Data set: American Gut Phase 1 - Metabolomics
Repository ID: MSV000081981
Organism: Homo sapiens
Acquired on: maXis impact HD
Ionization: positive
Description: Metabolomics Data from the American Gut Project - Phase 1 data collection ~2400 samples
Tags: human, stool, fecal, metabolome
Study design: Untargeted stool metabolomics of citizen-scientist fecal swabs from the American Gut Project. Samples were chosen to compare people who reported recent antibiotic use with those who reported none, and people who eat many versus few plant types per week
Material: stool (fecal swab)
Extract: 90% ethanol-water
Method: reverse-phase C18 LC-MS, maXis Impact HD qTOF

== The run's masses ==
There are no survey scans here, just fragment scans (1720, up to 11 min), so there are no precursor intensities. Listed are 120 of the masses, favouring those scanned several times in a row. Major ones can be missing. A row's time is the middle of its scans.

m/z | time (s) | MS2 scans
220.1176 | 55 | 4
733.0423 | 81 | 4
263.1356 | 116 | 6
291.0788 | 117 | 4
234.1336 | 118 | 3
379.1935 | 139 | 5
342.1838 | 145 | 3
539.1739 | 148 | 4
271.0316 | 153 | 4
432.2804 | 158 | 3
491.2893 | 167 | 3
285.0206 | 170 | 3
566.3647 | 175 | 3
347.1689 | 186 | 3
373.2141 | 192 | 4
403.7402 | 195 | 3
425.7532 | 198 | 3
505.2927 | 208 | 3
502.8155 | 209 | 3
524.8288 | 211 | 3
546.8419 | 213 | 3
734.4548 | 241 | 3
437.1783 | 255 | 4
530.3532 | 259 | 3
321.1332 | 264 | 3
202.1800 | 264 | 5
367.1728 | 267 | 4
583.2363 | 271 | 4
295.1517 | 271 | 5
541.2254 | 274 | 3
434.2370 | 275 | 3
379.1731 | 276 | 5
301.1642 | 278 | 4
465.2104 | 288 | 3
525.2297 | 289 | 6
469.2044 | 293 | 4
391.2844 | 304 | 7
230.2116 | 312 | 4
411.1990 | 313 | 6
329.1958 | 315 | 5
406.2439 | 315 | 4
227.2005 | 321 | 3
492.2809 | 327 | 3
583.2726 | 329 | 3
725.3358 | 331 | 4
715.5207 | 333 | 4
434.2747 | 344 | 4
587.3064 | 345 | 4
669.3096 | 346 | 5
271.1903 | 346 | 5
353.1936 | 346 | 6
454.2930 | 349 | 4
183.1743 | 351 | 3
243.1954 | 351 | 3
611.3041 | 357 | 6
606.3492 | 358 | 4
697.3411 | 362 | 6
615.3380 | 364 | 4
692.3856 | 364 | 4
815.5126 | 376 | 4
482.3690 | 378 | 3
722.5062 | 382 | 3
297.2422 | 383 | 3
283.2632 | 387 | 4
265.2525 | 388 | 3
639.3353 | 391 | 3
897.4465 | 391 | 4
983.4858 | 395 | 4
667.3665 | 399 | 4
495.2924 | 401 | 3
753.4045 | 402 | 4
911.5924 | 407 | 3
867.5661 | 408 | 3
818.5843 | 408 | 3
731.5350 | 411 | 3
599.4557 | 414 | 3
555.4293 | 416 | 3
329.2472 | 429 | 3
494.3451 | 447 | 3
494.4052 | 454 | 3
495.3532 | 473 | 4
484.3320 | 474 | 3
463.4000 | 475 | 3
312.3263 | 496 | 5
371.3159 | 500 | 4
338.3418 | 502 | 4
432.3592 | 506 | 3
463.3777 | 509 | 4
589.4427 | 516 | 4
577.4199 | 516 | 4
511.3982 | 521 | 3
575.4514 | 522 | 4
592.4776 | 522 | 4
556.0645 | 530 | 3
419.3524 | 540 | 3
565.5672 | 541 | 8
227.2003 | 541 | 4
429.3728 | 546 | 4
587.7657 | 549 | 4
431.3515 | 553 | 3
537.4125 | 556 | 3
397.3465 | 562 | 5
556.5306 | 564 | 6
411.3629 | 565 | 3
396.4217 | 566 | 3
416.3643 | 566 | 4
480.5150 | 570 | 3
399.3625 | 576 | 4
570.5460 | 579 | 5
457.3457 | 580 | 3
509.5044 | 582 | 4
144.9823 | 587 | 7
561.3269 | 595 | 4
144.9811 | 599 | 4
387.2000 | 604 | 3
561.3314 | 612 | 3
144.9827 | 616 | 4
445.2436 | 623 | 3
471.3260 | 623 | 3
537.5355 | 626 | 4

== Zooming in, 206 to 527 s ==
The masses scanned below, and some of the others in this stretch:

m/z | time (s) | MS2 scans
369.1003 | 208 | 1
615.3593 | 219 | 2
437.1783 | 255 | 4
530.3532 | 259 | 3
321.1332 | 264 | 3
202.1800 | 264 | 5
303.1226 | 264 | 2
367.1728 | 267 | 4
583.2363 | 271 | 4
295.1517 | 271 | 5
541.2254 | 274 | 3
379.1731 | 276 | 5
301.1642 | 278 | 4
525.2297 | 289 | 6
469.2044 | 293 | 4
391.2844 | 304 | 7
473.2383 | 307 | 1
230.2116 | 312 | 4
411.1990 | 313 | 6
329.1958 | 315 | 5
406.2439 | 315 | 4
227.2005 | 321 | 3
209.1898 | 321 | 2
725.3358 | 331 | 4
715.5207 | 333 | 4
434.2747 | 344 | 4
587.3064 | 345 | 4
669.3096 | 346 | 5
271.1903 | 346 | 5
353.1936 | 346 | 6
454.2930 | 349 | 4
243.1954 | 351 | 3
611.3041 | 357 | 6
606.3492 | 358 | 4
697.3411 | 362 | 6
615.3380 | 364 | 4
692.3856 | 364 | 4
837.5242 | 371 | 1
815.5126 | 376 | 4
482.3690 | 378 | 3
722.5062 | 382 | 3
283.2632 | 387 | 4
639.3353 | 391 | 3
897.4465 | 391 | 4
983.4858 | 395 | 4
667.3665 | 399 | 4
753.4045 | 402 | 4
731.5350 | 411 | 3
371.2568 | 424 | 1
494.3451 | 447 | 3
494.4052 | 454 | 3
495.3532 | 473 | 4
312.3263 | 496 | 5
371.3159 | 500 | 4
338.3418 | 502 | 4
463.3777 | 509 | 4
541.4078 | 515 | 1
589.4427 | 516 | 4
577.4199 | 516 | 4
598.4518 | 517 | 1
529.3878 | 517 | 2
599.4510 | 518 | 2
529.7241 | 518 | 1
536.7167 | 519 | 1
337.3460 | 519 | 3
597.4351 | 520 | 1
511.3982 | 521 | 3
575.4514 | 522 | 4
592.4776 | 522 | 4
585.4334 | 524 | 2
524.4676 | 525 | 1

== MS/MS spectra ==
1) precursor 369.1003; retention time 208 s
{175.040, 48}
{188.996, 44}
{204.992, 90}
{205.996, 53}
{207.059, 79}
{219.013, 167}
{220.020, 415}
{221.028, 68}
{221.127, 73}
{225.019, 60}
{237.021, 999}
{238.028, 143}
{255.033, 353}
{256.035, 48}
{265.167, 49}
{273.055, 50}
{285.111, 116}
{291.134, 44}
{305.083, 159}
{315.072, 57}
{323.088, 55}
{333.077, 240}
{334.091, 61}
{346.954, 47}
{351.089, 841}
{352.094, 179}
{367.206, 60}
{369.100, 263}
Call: Precursor loses H2O to 351.089, CH2O2 + H2O to 305.083.

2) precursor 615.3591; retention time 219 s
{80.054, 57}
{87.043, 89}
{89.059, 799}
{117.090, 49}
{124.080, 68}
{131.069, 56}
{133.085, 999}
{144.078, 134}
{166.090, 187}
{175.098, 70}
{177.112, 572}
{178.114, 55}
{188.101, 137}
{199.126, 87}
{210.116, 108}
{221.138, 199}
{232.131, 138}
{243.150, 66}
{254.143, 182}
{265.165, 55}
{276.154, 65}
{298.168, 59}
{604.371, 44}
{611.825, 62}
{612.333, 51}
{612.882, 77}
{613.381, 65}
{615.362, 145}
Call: Ion formula C28H55O14+; adduct and structure open. Another ion of the same compound would help confirm this. Confidence 0.92.
Annotated peaks:
  615.362 C28H55O14+ (precursor)
  221.138 C10H21O5+
  133.085 C6H13O3+
  131.069 C6H11O3+
  117.090 C6H13O2+
  89.059 C4H9O2+
  87.043 C4H7O2+

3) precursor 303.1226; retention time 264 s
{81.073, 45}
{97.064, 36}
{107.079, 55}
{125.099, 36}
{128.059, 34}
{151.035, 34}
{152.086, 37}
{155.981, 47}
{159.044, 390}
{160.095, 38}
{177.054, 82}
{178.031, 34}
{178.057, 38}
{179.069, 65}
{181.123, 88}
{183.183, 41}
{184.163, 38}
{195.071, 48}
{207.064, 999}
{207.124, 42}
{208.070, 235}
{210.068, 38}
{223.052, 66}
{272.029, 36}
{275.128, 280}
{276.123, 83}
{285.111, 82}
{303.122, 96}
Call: Ion formula C17H19O5+; adduct and structure open. Confidence 0.99.
Annotated peaks:
  303.122 C17H19O5+ (precursor)
  285.111 C17H17O4+ (loss of H2O)
  207.064 C11H11O4+ (loss of C6H8O)
  179.069 C10H11O3+
  177.054 C10H9O3+
  159.044 C10H7O2+

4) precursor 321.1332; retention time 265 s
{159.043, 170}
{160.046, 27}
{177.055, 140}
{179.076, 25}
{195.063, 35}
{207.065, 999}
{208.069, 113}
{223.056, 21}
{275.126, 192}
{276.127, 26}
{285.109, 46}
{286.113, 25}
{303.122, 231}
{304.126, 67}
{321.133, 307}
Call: Ion formula probably C17H21O6+. Possibly formed in the source. Confidence 0.62.
Annotated peaks:
  321.133 C17H21O6+ (precursor)
  303.122 C17H19O5+ (loss of H2O)
  275.126 C16H19O4+ (loss of CH2O2)
  207.065 C11H11O4+
  159.043 C10H7O2+

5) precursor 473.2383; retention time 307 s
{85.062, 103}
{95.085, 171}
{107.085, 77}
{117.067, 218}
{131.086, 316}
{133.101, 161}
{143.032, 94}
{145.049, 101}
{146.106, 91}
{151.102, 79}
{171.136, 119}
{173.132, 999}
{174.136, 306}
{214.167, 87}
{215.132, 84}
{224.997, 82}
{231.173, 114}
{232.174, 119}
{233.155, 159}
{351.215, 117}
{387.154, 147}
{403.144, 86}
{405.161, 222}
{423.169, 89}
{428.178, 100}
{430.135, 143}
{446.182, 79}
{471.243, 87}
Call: Ion formula C23H37O10+; adduct and structure open. Confidence 0.98.
Annotated peaks:
  351.215 C20H31O5+
  231.173 C16H23O+
  173.132 C13H17+
  145.049 C6H9O4+
  133.101 C10H13+
  131.086 C10H11+
  107.085 C8H11+
  95.085 C7H11+

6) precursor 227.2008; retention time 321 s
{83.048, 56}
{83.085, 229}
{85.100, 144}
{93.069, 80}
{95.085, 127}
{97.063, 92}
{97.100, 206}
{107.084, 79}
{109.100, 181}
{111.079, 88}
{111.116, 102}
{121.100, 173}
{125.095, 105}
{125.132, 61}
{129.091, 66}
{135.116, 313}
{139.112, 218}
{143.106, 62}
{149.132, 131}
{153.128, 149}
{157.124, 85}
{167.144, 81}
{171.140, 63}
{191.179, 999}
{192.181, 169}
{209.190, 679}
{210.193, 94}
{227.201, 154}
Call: Tentatively delta-Tetradecalactone, CCCCCCCCCC1CCCC(=O)O1 or a related isomer (C14H26O2, [M+H]+). Confidence 0.51.
Annotated peaks:
  227.201 C14H27O2+ (precursor)
  209.190 C14H25O+ (loss of H2O)
  191.179 C14H23+ (loss of 2 H2O)
  153.128 C10H17O+ (loss of C4H10O)
  149.132 C11H17+
  143.106 C8H15O2+ (loss of C6H12)
  139.112 C9H15O+ (loss of C5H12O)
  129.091 C7H13O2+ (loss of C7H14)
  125.132 C9H17+
  125.095 C8H13O+
  121.100 C9H13+
  111.116 C8H15+
  111.079 C7H11O+
  109.100 C8H13+
  107.084 C8H11+
  97.100 C7H13+
  95.085 C7H11+
  93.069 C7H9+
  85.100 C6H13+
  83.085 C6H11+
Structure candidates for C14H26O2 [M+H]+, most likely first:
  delta-Tetradecalactone, CCCCCCCCCC1CCCC(=O)O1 36%
  gamma-Tetradecalactone, CCCCCCCCCCC1CCC(=O)O1 7%
  8-heptyloxocan-2-one, CCCCCCCC1CCCCCC(=O)O1 4%
  none of these 53%

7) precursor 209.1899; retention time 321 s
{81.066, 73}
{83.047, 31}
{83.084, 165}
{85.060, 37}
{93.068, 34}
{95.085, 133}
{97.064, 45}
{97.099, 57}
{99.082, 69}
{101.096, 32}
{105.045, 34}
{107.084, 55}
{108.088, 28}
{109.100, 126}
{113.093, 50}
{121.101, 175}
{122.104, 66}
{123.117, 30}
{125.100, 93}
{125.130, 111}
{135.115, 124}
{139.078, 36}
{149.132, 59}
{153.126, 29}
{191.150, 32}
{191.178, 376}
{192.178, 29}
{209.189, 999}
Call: Appears at about the same time as scan 6, and the two masses fit one molecule, C14H26O2, as [M+H]+ there and [M+H-H2O]+ here. So this ion is probably C14H25O+.
Annotated peaks:
  209.189 C14H25O+ (precursor)
  191.178 C14H23+ (loss of H2O)
  149.132 C11H17+ (loss of C3H8O)
  123.117 C9H15+ (loss of C5H10O)
  121.101 C9H13+ (loss of C5H12O)
  101.096 C6H13O+
  97.064 C6H9O+
  95.085 C7H11+
  83.084 C6H11+

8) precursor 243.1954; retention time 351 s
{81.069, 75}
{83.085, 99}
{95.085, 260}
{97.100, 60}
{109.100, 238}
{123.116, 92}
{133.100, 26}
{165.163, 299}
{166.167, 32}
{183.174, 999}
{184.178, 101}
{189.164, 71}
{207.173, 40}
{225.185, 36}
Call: Ion formula C14H27O3+; adduct and structure open. Confidence 1.00.
Annotated peaks:
  207.173 C14H23O+ (loss of 2 H2O)
  189.164 C14H21+ (loss of 3 H2O)
  183.174 C12H23O+ (loss of C2H4O2)
  165.163 C12H21+ (loss of C2H6O3)
  123.116 C9H15+
  109.100 C8H13+
  97.100 C7H13+
  95.085 C7H11+
  83.085 C6H11+
  81.069 C6H9+
Structure candidates for C14H26O3 [M+H]+, most likely first:
  [(Z)-12-hydroxydodec-9-enyl] acetate, CC(=O)OCCCCCCCCC=CCCO 15%
  none of these 85%

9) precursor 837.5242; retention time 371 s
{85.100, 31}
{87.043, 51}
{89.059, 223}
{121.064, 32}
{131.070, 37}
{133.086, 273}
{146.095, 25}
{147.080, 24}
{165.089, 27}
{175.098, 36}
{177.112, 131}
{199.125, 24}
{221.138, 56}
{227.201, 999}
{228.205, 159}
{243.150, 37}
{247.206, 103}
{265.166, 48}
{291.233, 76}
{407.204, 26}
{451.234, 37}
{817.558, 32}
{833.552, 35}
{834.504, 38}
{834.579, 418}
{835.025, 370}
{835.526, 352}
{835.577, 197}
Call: Low-mass fragments fit 133.086 C6H13O3+, 89.059 C4H9O2+, 87.043 C4H7O2+. Commonly read as 133.086 (polyethylene glycol unit), 89.059 (polyethylene glycol unit), though other structures fit.

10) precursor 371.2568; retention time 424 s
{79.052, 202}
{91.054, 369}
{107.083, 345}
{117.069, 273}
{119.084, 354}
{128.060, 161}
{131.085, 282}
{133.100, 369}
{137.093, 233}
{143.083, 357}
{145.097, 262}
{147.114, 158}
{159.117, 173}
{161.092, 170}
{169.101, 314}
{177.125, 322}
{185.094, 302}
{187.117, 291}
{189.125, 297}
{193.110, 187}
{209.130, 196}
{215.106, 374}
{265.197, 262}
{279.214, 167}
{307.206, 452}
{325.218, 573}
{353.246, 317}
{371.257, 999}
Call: Ion formula probably C22H36NaO3+. Another ion of the same compound would help confirm this.

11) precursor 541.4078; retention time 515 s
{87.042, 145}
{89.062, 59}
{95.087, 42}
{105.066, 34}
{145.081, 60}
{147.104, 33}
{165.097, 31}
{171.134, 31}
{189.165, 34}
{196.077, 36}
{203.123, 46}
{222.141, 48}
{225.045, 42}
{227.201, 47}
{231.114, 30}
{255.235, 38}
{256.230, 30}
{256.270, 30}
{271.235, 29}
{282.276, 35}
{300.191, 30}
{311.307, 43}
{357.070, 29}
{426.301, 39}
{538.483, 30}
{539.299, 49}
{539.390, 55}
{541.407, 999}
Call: Ion formula probably C29H58NaO7+. Another ion of the same compound would help confirm this.

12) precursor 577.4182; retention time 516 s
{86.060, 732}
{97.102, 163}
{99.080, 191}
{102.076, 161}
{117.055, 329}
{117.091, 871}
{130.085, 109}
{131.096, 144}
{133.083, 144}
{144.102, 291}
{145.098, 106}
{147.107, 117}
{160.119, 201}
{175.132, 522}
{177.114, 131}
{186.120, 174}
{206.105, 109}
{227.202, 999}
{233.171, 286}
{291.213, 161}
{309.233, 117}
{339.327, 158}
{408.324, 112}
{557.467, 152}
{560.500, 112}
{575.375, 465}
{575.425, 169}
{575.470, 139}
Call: Low-mass fragments fit 144.102 C7H14NO2+, 130.085 C6H12NO2+, 117.091 C6H13O2+, 99.080 C6H11O+, 86.060 C4H8NO+.

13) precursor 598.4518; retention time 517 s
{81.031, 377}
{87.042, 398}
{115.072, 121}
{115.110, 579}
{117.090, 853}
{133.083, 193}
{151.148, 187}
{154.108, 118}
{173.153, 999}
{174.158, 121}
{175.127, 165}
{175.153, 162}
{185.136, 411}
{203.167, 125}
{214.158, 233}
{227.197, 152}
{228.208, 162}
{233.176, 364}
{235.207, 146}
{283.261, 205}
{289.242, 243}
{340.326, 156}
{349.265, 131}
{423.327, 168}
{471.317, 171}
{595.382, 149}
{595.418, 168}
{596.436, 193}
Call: Ion formula probably C30H64NO10+. This scan alone may not settle the call.

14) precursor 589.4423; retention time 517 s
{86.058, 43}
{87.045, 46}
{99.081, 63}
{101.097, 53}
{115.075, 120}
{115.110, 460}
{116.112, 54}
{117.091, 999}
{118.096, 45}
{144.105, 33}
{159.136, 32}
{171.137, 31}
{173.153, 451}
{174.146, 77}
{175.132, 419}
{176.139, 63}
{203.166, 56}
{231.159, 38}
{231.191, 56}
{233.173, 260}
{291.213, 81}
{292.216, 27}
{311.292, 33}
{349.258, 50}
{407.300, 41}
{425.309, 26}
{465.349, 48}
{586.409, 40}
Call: Low-mass fragments fit 173.153 C10H21O2+, 117.091 C6H13O2+, 115.075 C6H11O2+.

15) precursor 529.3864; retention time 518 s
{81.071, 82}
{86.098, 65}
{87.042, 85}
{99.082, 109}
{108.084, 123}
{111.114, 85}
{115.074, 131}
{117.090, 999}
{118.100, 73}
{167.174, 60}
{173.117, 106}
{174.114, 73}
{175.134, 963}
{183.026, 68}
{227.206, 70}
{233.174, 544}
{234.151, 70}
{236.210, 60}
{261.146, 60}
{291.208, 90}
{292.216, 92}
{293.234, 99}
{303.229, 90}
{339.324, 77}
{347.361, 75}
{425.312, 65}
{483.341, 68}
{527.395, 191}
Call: Ion formula probably C33H53O5+. This scan alone may not settle the call. Confidence 0.76.
Annotated peaks:
  339.324 C22H43O2+
  233.174 C12H25O4+
  173.117 C9H17O3+
  117.090 C6H13O2+
  115.074 C6H11O2+

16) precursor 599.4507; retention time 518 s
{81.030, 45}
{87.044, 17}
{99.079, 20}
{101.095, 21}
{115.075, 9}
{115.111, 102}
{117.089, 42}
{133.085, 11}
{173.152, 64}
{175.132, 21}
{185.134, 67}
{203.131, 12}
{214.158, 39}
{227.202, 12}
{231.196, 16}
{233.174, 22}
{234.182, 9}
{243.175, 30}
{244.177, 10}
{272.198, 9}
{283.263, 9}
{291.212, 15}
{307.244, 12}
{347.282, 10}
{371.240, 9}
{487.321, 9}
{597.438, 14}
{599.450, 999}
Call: Ion formula probably C32H64NaO8+. Another ion of the same compound would help confirm this. Confidence 0.74.
Annotated peaks:
  599.450 C32H64NaO8+ (precursor)
  487.321 C24H48NaO8+
  371.240 C18H36NaO6+
  283.263 C18H35O2+
  233.174 C12H25O4+
  175.132 C9H19O3+
  173.152 C10H21O2+
  115.111 C7H15O+
  115.075 C6H11O2+
  99.079 C6H11O+
  87.044 C4H7O2+
  81.030 C3H6NaO+

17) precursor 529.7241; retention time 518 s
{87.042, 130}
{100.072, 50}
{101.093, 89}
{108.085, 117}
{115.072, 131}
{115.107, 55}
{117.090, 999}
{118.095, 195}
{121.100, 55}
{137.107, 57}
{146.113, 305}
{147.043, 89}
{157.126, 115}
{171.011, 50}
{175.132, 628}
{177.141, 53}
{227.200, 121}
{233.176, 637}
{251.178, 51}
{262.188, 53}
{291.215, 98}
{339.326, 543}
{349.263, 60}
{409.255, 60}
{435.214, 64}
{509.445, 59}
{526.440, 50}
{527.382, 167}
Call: Low-mass fragments fit 137.107 C8H13N2+, 121.100 C9H13+.

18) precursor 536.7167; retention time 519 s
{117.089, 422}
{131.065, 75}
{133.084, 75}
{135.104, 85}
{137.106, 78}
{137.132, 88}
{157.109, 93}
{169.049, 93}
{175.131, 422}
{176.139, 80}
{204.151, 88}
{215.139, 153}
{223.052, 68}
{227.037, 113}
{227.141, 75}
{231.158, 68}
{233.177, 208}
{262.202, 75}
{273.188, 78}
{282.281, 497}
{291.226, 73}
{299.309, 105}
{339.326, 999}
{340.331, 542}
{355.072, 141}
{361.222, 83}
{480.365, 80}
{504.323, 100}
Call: Low-mass fragments fit 137.132 C10H17+, 137.106 C8H13N2+.

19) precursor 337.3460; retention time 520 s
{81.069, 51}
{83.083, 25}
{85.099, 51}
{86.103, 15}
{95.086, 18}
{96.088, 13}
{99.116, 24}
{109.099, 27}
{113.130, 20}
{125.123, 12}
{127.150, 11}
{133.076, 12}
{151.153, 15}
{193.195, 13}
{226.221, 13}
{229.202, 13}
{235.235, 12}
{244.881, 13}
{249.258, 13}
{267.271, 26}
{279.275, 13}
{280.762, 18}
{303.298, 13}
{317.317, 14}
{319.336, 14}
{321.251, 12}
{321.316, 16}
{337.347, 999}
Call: Ion formula probably C23H45O+. This scan alone may not settle the call.

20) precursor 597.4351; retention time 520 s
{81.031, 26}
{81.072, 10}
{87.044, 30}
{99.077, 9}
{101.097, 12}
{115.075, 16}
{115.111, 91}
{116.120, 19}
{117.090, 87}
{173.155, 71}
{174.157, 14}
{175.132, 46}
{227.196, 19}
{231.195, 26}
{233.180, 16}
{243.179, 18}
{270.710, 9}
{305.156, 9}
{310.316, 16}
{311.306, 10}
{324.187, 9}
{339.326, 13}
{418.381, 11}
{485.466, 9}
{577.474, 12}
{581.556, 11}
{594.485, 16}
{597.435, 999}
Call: Low-mass fragments fit 117.090 C6H13O2+, 115.111 C7H15O+, 115.075 C6H11O2+, 87.044 C4H7O2+.

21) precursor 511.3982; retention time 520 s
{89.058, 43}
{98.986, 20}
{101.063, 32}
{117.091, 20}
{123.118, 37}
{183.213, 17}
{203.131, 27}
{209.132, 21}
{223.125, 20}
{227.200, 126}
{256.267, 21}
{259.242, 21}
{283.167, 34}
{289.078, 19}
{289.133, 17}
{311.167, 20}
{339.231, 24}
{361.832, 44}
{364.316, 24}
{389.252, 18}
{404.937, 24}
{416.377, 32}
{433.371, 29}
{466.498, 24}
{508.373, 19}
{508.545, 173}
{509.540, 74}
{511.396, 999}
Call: Ion formula probably C28H56NaO6+. This scan alone may not settle the call.

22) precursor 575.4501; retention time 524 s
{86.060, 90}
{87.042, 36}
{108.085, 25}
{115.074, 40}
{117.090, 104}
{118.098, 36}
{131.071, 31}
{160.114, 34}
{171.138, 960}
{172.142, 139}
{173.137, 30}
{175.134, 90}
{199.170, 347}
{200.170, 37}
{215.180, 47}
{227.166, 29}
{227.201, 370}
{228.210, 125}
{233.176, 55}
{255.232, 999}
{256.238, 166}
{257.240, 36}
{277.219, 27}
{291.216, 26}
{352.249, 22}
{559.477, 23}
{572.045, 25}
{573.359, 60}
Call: Ion formula probably C32H63O8+. This scan alone may not settle the call.

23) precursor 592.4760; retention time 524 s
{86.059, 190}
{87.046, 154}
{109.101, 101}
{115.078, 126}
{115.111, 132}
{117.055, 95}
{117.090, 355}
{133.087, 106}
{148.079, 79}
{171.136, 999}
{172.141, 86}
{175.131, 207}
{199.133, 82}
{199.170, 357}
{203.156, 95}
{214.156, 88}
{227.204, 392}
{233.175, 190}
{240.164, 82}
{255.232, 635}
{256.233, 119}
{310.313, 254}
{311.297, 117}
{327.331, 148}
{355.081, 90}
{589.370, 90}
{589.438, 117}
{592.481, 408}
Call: Ion formula probably C32H66NO8+. This scan alone may not settle the call.

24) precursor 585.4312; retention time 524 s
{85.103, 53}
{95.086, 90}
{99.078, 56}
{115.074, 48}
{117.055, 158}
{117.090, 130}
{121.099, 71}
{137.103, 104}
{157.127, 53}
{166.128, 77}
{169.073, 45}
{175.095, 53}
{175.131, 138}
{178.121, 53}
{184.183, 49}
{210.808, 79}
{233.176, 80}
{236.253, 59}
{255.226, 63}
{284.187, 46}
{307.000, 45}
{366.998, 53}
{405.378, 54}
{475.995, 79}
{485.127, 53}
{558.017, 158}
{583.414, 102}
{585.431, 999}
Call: Low-mass fragments fit 117.090 C6H13O2+, 117.055 C5H9O3+.

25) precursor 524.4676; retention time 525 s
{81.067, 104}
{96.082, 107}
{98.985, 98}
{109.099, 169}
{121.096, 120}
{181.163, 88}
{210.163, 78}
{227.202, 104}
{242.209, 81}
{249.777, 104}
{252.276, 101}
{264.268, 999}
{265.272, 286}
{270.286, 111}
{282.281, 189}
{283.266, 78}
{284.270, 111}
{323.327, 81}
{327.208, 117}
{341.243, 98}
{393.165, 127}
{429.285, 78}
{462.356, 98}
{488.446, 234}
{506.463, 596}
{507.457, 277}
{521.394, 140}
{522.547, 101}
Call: Tentatively the lipid Cer 32:2;O3 (C32H61NO4, [M+H]+).

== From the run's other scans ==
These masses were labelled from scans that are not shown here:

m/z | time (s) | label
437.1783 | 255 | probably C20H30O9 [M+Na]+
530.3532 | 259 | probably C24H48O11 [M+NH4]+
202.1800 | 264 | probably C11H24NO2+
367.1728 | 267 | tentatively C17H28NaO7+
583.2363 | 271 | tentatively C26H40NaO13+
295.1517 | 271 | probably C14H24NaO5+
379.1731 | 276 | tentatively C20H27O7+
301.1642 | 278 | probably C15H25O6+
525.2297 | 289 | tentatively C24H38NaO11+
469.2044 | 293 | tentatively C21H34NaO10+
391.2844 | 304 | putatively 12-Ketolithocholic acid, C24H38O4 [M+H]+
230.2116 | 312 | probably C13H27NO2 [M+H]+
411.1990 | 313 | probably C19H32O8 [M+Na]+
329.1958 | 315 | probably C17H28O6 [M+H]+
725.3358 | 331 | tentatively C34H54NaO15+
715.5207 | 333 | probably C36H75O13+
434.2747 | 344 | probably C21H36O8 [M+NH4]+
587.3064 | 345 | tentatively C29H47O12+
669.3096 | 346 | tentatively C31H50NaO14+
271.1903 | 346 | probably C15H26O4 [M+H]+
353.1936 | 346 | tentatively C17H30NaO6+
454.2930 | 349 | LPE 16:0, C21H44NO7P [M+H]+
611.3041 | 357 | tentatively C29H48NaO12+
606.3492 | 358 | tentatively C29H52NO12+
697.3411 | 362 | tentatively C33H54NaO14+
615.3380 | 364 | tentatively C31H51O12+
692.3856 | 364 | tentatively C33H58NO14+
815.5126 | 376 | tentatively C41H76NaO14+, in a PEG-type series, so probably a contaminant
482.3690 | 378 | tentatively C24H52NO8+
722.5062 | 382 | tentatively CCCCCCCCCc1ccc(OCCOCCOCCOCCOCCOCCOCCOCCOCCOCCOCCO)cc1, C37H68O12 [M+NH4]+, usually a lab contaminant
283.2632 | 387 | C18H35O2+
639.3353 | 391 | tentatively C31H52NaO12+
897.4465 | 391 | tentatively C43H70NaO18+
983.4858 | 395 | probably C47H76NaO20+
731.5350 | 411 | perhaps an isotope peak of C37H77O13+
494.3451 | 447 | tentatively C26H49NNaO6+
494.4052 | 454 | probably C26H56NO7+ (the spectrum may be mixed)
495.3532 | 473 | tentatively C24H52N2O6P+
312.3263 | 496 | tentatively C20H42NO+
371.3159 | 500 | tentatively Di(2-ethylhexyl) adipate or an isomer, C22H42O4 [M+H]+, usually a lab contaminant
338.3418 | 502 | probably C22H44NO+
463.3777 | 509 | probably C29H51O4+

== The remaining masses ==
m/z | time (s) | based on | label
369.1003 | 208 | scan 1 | not assigned
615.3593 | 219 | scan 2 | probably C28H55O14+, in a PEG-type series, so probably a contaminant
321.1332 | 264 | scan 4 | tentatively C17H21O6+
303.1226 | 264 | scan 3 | C17H19O5+
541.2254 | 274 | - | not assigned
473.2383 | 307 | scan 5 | C23H37O10+
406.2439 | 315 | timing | probably [M+NH4]+ of the molecule that gives 411.1990 (C19H32O8)
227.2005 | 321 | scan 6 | tentatively delta-Tetradecalactone or an isomer, C14H26O2 [M+H]+
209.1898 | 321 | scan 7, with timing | probably [M+H-H2O]+ of the molecule that gives 227.2005 (tentatively delta-Tetradecalactone or an isomer)
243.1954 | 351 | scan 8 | C14H27O3+
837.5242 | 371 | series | likely an ethoxylated polymer, one of a series with steps of C2H4O
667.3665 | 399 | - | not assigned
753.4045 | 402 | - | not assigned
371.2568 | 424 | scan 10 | tentatively C22H36NaO3+
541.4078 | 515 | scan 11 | tentatively C29H58NaO7+
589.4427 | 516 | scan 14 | not assigned
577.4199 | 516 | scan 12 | not assigned
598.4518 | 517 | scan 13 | tentatively C30H64NO10+
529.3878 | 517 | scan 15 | tentatively C33H53O5+
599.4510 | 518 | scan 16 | tentatively C32H64NaO8+
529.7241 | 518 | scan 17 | not assigned
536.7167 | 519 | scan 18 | not assigned
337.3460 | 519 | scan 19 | tentatively C23H45O+
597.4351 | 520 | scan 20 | not assigned
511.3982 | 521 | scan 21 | tentatively C28H56NaO6+
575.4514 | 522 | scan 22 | tentatively C32H63O8+
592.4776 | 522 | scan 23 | tentatively C32H66NO8+
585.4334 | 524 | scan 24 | not assigned
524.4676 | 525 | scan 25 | tentatively Cer 32:2;O3, C32H61NO4 [M+H]+

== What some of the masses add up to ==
- At 313 s, 2 masses probably come from one molecule, C19H32O8: 411.1990 [M+Na]+ and 406.2439 [M+NH4]+.
- At 321 s, 2 masses probably come from one molecule, tentatively delta-Tetradecalactone or an isomer (C14H26O2): 227.2005 [M+H]+ and 209.1898 [M+H-H2O]+.